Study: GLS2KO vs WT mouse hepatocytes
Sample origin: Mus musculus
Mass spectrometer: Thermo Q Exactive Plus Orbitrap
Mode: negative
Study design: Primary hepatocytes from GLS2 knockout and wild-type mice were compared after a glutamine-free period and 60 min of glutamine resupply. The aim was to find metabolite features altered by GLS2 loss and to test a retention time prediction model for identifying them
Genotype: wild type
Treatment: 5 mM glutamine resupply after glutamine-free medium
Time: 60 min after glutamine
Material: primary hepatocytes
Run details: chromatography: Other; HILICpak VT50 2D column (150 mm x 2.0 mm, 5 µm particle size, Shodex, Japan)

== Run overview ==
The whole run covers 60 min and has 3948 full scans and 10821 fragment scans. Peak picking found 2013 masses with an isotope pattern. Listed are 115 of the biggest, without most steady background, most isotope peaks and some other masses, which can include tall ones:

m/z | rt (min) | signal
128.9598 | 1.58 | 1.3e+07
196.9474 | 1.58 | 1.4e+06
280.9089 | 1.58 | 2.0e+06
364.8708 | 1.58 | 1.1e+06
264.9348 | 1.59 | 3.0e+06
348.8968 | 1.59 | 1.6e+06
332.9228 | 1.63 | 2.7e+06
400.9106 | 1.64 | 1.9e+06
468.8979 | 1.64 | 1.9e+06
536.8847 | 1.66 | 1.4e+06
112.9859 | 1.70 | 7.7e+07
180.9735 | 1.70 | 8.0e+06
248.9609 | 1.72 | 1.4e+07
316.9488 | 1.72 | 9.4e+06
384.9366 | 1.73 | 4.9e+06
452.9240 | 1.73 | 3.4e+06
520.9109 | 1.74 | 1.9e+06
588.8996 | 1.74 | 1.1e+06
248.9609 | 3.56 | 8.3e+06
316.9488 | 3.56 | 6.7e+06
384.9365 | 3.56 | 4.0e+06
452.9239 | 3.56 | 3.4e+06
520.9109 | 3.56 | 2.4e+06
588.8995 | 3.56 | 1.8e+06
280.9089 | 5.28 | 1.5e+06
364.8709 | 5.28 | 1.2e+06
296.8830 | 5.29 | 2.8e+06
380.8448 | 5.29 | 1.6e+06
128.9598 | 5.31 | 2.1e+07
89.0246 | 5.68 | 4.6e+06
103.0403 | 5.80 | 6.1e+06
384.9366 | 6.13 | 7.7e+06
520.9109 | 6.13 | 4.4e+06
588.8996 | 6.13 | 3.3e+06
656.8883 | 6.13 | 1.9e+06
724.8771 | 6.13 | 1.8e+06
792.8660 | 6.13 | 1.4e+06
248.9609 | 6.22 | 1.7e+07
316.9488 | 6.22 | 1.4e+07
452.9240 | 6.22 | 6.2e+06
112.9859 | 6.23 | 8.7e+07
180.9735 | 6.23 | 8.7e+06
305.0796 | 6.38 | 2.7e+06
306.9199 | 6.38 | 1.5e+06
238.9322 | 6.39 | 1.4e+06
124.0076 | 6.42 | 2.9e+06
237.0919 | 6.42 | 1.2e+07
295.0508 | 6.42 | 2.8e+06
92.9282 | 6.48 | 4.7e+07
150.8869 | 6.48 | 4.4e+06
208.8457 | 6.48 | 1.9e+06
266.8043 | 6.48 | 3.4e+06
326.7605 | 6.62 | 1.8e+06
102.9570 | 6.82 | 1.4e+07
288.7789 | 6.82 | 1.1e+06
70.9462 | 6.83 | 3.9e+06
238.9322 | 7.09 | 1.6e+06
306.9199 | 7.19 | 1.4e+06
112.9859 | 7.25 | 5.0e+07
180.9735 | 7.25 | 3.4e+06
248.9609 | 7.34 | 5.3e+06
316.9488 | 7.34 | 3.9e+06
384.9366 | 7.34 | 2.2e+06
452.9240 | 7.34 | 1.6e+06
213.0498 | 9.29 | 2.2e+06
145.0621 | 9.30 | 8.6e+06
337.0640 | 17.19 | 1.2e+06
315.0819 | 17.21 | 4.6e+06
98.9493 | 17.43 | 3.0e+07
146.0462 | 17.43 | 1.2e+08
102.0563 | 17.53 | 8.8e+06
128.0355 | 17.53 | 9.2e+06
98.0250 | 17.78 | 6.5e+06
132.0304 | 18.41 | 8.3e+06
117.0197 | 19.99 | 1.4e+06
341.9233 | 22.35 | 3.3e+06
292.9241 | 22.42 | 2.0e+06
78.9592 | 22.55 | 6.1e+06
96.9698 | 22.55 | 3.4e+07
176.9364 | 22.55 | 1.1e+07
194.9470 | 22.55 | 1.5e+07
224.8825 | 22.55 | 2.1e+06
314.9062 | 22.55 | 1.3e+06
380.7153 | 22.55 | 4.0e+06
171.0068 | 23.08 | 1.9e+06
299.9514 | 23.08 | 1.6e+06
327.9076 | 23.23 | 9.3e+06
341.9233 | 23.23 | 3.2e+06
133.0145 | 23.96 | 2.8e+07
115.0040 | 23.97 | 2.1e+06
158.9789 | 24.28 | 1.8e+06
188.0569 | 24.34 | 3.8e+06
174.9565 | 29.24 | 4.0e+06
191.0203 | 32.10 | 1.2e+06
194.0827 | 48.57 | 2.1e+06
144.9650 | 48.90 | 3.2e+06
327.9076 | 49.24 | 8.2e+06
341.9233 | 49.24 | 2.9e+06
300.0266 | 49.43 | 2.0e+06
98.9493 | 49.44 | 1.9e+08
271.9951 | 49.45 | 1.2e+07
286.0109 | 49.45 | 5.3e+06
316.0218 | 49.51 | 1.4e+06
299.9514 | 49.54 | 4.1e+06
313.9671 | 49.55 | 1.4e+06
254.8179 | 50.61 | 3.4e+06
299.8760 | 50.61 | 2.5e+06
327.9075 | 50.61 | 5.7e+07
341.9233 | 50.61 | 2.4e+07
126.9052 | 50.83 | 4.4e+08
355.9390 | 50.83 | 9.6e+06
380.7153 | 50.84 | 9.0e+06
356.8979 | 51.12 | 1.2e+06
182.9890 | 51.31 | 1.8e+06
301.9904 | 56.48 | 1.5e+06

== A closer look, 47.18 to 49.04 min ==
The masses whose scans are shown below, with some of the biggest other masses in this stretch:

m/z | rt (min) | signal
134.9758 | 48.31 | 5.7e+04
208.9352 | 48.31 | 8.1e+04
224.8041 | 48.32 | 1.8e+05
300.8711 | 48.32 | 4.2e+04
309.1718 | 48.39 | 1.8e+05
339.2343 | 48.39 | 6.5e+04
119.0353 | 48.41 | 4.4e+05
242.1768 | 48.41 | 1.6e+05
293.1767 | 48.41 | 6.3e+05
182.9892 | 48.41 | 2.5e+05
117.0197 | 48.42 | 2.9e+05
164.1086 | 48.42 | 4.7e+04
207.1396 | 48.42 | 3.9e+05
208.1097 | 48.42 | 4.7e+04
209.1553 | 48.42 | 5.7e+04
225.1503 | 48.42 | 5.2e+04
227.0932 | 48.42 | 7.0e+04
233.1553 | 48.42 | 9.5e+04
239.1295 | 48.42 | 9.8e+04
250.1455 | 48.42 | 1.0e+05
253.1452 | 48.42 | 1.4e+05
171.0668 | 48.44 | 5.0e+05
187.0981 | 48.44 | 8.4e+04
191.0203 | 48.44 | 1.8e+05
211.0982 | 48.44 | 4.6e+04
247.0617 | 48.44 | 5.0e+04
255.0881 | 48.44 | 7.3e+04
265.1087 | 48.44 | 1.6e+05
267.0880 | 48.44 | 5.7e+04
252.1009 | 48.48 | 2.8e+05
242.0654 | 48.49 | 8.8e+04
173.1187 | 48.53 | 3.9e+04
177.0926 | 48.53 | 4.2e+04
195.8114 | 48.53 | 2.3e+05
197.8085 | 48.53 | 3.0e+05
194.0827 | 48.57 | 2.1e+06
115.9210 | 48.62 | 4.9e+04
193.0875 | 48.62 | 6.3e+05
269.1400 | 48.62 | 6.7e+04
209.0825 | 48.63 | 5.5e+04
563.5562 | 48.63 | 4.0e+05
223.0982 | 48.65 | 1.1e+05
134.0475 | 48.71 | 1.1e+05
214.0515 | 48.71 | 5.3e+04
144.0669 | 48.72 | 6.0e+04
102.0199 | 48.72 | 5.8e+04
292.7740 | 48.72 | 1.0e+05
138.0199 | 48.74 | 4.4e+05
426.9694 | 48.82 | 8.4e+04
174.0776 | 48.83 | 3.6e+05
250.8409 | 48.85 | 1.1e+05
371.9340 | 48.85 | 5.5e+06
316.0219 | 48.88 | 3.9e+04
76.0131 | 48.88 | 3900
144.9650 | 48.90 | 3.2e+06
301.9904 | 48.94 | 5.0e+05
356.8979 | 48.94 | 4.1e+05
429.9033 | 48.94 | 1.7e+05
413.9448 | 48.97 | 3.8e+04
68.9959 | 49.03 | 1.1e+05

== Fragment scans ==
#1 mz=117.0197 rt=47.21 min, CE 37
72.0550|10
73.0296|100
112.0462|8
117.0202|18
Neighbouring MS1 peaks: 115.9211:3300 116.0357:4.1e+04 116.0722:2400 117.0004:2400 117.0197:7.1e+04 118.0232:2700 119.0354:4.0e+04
Ion C4H5O4-, likely [M-H]- of C4H6O4; structure open.
Possible structures for C4H6O4 [M-H]- (probability): Succinic acid, O=C(O)CCC(=O)O, p=0.08; CC(O)C(=O)C(=O)O, p=0.08; Methylmalonic acid, CC(C(=O)O)C(=O)O, p=0.03; none of these, p=0.81
Peak assignments: 73.0296 C3H5O2- (CO2 lost); 117.0202 precursor

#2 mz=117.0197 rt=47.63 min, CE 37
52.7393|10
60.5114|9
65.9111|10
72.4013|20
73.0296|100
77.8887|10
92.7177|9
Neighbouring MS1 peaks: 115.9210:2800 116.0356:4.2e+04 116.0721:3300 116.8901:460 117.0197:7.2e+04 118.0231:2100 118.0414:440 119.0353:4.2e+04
Ion C4H5O4-, likely [M-H]- of C4H6O4; structure open.
Possible structures for C4H6O4 [M-H]- (probability): Succinic acid, O=C(O)CCC(=O)O, p=0.41; 2-(2-hydroxyoxiran-2-yl)acetic acid, O=C(O)CC1(O)CO1, p=0.06; Methylmalonic acid, CC(C(=O)O)C(=O)O, p=0.05; none of these, p=0.48
Peak assignments: 73.0296 C3H5O2- (CO2 lost)

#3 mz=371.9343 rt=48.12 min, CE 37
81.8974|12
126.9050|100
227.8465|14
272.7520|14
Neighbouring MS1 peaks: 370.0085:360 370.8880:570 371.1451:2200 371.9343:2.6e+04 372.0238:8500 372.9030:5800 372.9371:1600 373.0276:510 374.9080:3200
Reads as inorganic or metal-containing ion.

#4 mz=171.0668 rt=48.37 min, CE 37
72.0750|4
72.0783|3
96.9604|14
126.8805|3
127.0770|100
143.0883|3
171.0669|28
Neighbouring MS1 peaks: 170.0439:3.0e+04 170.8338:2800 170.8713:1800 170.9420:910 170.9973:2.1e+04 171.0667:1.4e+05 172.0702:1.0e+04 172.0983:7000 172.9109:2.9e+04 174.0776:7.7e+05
Ion C8H11O4-, likely [M-H]- of C8H12O4; structure open.
Possible structures for C8H12O4 [M-H]- (probability): 1,4-Cyclohexanedicarboxylic acid, O=C(O)C1CCC(C(=O)O)CC1, p=0.10; 2-propan-2-ylpent-2-enedioic acid, CC(C)C(=CCC(=O)O)C(=O)O, p=0.03; 1-methylcyclopentane-1,2-dicarboxylic acid, CC1(C(=O)O)CCCC1C(=O)O, p=0.03; none of these, p=0.84
Peak assignments: 127.0770 C7H11O2- (CO2 lost); 171.0669 precursor

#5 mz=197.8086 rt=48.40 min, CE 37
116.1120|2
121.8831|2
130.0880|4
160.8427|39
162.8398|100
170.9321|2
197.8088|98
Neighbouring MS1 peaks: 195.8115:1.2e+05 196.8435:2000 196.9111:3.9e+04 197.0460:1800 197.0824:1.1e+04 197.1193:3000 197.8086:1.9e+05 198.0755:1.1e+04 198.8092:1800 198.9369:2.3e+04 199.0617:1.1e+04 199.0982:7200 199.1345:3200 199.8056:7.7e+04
Reads as inorganic or metal-containing ion.

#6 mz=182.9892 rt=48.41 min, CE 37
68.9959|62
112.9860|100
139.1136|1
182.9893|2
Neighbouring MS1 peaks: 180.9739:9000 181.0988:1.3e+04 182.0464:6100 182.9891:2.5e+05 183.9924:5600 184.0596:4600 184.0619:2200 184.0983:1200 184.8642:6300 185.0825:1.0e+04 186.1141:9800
Composition C3HF6O2-; not identified further.
Peak assignments: 68.9959 CF3-; 112.9860 C2F3O2- (CHF3 lost); 182.9893 precursor

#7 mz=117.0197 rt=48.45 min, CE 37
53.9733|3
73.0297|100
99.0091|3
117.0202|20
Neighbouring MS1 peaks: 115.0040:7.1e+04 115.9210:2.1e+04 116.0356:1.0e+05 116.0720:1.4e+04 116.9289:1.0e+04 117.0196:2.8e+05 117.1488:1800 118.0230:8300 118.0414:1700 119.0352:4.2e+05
Composition C4H5O4-; not identified further.
Peak assignments: 73.0297 C3H5O2- (CO2 lost); 117.0202 precursor

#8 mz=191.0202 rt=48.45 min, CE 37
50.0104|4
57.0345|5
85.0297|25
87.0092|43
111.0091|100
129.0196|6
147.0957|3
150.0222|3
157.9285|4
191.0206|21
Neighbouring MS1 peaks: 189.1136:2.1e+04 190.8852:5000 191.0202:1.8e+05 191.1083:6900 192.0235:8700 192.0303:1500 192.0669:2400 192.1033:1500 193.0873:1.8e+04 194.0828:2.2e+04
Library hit: Citric acid; C6H8O7; [M-H]-; O=C(O)CC(O)(CC(=O)O)C(=O)O.
Peak assignments: 57.0345 C3H5O-; 85.0297 C4H5O2-; 87.0092 C3H3O3-; 111.0091 C5H3O3- (CH4O4 lost); 129.0196 C5H5O4- (CH2O3 lost); 191.0206 precursor

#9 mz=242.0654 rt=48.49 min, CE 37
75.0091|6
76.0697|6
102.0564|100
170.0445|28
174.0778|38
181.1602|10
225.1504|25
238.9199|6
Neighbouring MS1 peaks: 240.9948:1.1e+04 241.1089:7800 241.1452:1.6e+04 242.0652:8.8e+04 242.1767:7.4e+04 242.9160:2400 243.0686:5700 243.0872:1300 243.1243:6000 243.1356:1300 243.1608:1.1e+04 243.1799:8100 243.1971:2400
Ion C8H13NNaO6-, likely [M-H+HCOONa]- of C7H13NO4; structure open. Another ion of the same compound would help confirm this.
Peak assignments: 75.0091 C2H3O3-; 102.0564 C4H8NO2-; 170.0445 C5H9NNaO4- (C3H4O2 lost); 174.0778 C7H12NO4- (CHNaO2 lost)

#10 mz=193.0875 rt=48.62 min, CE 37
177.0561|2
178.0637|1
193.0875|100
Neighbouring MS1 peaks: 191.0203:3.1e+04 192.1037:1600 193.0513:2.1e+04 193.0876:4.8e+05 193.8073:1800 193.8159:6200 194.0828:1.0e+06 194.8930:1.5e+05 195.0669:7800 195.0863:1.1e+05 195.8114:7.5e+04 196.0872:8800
Ion C11H13O3-, likely [M-H]- of C11H14O3; structure open.
Peak assignments: 177.0561 C10H9O3- (CH4 lost); 178.0637 C10H10O3-•; 193.0875 precursor

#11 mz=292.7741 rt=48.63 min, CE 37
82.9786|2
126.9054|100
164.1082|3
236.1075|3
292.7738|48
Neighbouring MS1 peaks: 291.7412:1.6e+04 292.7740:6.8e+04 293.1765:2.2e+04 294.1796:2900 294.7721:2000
Reads as inorganic or metal-containing ion.

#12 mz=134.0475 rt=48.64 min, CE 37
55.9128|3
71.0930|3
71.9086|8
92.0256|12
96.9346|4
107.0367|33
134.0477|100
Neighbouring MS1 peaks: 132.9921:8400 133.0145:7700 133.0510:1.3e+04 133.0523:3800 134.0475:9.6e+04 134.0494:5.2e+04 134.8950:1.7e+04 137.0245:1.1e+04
Tentatively Adenine, Nc1nc[nH]c2ncnc1-2 (C5H5N5, [M-H]-).
Possible structures for C5H5N5 [M-H]- (probability): Adenine, Nc1nc[nH]c2ncnc1-2, p=0.66; 1H-Pyrazolo[3,4-d]pyrimidin-4-amine, Nc1ncnc2[nH]ncc12, p=0.04; none of these, p=0.30
Peak assignments: 92.0256 C4H2N3- (CH2N2 lost); 107.0367 C4H3N4- (HCN lost); 134.0477 precursor

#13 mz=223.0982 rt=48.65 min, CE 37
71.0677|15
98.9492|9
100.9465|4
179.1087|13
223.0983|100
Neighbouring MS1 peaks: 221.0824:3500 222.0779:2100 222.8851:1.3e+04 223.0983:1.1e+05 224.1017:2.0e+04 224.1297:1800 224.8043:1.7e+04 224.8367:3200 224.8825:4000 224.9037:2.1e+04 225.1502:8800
Ion C12H15O4-, likely [M-H]- of C12H16O4; structure open.

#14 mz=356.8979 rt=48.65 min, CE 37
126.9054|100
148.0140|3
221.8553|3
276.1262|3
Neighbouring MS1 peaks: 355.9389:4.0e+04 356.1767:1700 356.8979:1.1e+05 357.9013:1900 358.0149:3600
Reads as inorganic or metal-containing ion.

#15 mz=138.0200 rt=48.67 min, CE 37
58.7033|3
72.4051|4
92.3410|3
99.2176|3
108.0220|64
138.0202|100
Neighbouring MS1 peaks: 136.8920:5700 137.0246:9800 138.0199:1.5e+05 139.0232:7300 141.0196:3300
Composition C6H4NO3-; not identified further. A better scan would help confirm this.

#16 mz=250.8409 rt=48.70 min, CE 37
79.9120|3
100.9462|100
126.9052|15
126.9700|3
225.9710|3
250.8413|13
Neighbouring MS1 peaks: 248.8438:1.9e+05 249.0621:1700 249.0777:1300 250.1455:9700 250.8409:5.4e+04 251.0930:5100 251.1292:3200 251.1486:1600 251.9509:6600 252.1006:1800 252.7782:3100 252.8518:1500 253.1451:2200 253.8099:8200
Reads as inorganic or metal-containing ion.

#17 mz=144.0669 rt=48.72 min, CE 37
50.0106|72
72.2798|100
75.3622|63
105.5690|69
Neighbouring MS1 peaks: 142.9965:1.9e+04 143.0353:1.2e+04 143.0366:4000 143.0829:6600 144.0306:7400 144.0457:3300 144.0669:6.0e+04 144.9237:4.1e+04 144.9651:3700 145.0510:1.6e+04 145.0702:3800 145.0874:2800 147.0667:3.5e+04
Composition C6H10NO3-; not identified further. A better scan would help confirm this. Much of the strong signal is not assigned to this ion.

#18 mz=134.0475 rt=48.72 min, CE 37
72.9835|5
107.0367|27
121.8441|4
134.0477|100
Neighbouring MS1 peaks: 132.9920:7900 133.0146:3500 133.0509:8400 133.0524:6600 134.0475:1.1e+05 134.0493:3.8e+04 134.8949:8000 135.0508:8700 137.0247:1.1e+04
Ion C5H4N5-, likely [M-H]- of C5H5N5; structure open.
Possible structures for C5H5N5 [M-H]- (probability): Adenine, Nc1nc[nH]c2ncnc1-2, p=0.48; 1H-Pyrazolo[3,4-d]pyrimidin-4-amine, Nc1ncnc2[nH]ncc12, p=0.04; none of these, p=0.48
Peak assignments: 107.0367 C4H3N4- (HCN lost); 134.0477 precursor

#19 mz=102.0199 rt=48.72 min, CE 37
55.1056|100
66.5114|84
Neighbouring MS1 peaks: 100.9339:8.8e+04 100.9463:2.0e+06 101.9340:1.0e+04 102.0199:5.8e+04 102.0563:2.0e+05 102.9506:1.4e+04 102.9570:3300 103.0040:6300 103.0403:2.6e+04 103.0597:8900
Best ion formula, uncertain: C3H4NO3-. A better scan would help confirm this. The spectrum may be mixed.

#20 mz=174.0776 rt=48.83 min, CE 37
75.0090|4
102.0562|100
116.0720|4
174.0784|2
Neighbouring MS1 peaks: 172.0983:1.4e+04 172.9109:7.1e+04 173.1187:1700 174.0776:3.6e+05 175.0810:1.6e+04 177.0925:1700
Ion C7H12NO4-, likely [M-H]- of C7H13NO4; structure open.
Peak assignments: 75.0090 C2H3O3- (C5H9NO lost); 102.0562 C4H8NO2- (C3H4O2 lost); 174.0784 precursor

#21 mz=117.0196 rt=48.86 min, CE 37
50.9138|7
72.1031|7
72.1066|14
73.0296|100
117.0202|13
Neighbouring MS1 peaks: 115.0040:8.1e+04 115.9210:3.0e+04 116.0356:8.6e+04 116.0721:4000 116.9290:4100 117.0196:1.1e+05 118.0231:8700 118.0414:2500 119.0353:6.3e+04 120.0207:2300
Composition C4H5O4-; not identified further.
Peak assignments: 73.0296 C3H5O2- (CO2 lost); 117.0202 precursor

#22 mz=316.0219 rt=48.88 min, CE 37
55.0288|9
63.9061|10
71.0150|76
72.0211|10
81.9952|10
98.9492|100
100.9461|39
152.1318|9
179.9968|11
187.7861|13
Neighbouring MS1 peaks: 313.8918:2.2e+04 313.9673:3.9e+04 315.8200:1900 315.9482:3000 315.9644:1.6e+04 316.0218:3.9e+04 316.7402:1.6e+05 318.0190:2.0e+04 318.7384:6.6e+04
Reads as inorganic or metal-containing ion.

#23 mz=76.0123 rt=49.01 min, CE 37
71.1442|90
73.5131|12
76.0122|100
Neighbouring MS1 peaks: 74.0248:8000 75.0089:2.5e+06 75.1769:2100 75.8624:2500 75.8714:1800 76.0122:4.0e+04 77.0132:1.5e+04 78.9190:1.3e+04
Composition C2H3O3-; not identified further. What was isolated is the M+1 isotope of that ion.

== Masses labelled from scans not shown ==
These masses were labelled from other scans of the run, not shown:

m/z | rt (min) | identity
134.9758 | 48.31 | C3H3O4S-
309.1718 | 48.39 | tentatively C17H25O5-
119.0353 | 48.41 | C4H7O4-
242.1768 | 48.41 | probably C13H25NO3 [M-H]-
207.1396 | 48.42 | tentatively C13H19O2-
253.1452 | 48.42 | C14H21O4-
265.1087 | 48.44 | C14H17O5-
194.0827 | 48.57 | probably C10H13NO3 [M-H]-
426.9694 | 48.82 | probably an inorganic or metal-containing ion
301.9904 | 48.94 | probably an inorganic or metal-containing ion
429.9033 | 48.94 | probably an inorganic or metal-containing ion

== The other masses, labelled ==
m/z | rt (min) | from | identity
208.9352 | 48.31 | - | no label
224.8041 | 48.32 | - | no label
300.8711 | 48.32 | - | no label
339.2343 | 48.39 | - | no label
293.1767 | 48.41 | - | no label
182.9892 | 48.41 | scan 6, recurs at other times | C3HF6O2- (perhaps background, or a peak's tail)
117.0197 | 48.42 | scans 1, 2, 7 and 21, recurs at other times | probably C4H6O4 [M-H]- (perhaps background, or a peak's tail)
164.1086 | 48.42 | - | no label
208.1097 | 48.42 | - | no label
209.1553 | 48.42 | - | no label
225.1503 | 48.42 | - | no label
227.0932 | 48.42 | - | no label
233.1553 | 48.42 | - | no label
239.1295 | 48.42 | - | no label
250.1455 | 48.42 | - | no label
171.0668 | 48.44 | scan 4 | probably C8H12O4 [M-H]-
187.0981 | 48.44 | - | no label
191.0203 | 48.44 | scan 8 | putatively Citric acid, C6H8O7 [M-H]-
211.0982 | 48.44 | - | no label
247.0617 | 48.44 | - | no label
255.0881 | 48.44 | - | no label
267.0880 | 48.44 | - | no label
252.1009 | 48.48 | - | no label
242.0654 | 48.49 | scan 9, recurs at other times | probably C7H13NO4 [M-H+HCOONa]- (perhaps background, or a peak's tail)
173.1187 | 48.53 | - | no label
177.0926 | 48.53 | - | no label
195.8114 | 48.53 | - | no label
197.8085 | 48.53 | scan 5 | probably an inorganic or metal-containing ion
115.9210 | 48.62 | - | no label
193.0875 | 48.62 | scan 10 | probably C11H14O3 [M-H]-
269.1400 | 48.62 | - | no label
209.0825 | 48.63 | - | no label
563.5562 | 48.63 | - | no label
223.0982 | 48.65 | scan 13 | probably C12H16O4 [M-H]-
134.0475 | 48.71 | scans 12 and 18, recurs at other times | tentatively Adenine, C5H5N5 [M-H]- (perhaps background, or a peak's tail)
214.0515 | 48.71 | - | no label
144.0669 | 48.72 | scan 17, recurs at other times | probably C6H10NO3- (the spectrum may be mixed) (perhaps background, or a peak's tail)
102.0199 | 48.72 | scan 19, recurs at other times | tentatively C3H4NO3- (the spectrum may be mixed) (perhaps background, or a peak's tail)
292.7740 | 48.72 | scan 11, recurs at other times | probably an inorganic or metal-containing ion (perhaps background, or a peak's tail)
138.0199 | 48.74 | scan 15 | probably C6H4NO3-
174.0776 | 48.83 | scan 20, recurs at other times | probably C7H13NO4 [M-H]- (perhaps background, or a peak's tail)
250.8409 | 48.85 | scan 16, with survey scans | probably an isotope peak of 248.8438
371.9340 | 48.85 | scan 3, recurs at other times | probably an inorganic or metal-containing ion (perhaps background, or a peak's tail)
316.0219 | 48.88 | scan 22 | probably an inorganic or metal-containing ion
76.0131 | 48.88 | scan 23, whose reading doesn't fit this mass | no label
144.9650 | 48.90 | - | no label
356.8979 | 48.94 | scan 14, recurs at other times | probably an inorganic or metal-containing ion (perhaps background, or a peak's tail)
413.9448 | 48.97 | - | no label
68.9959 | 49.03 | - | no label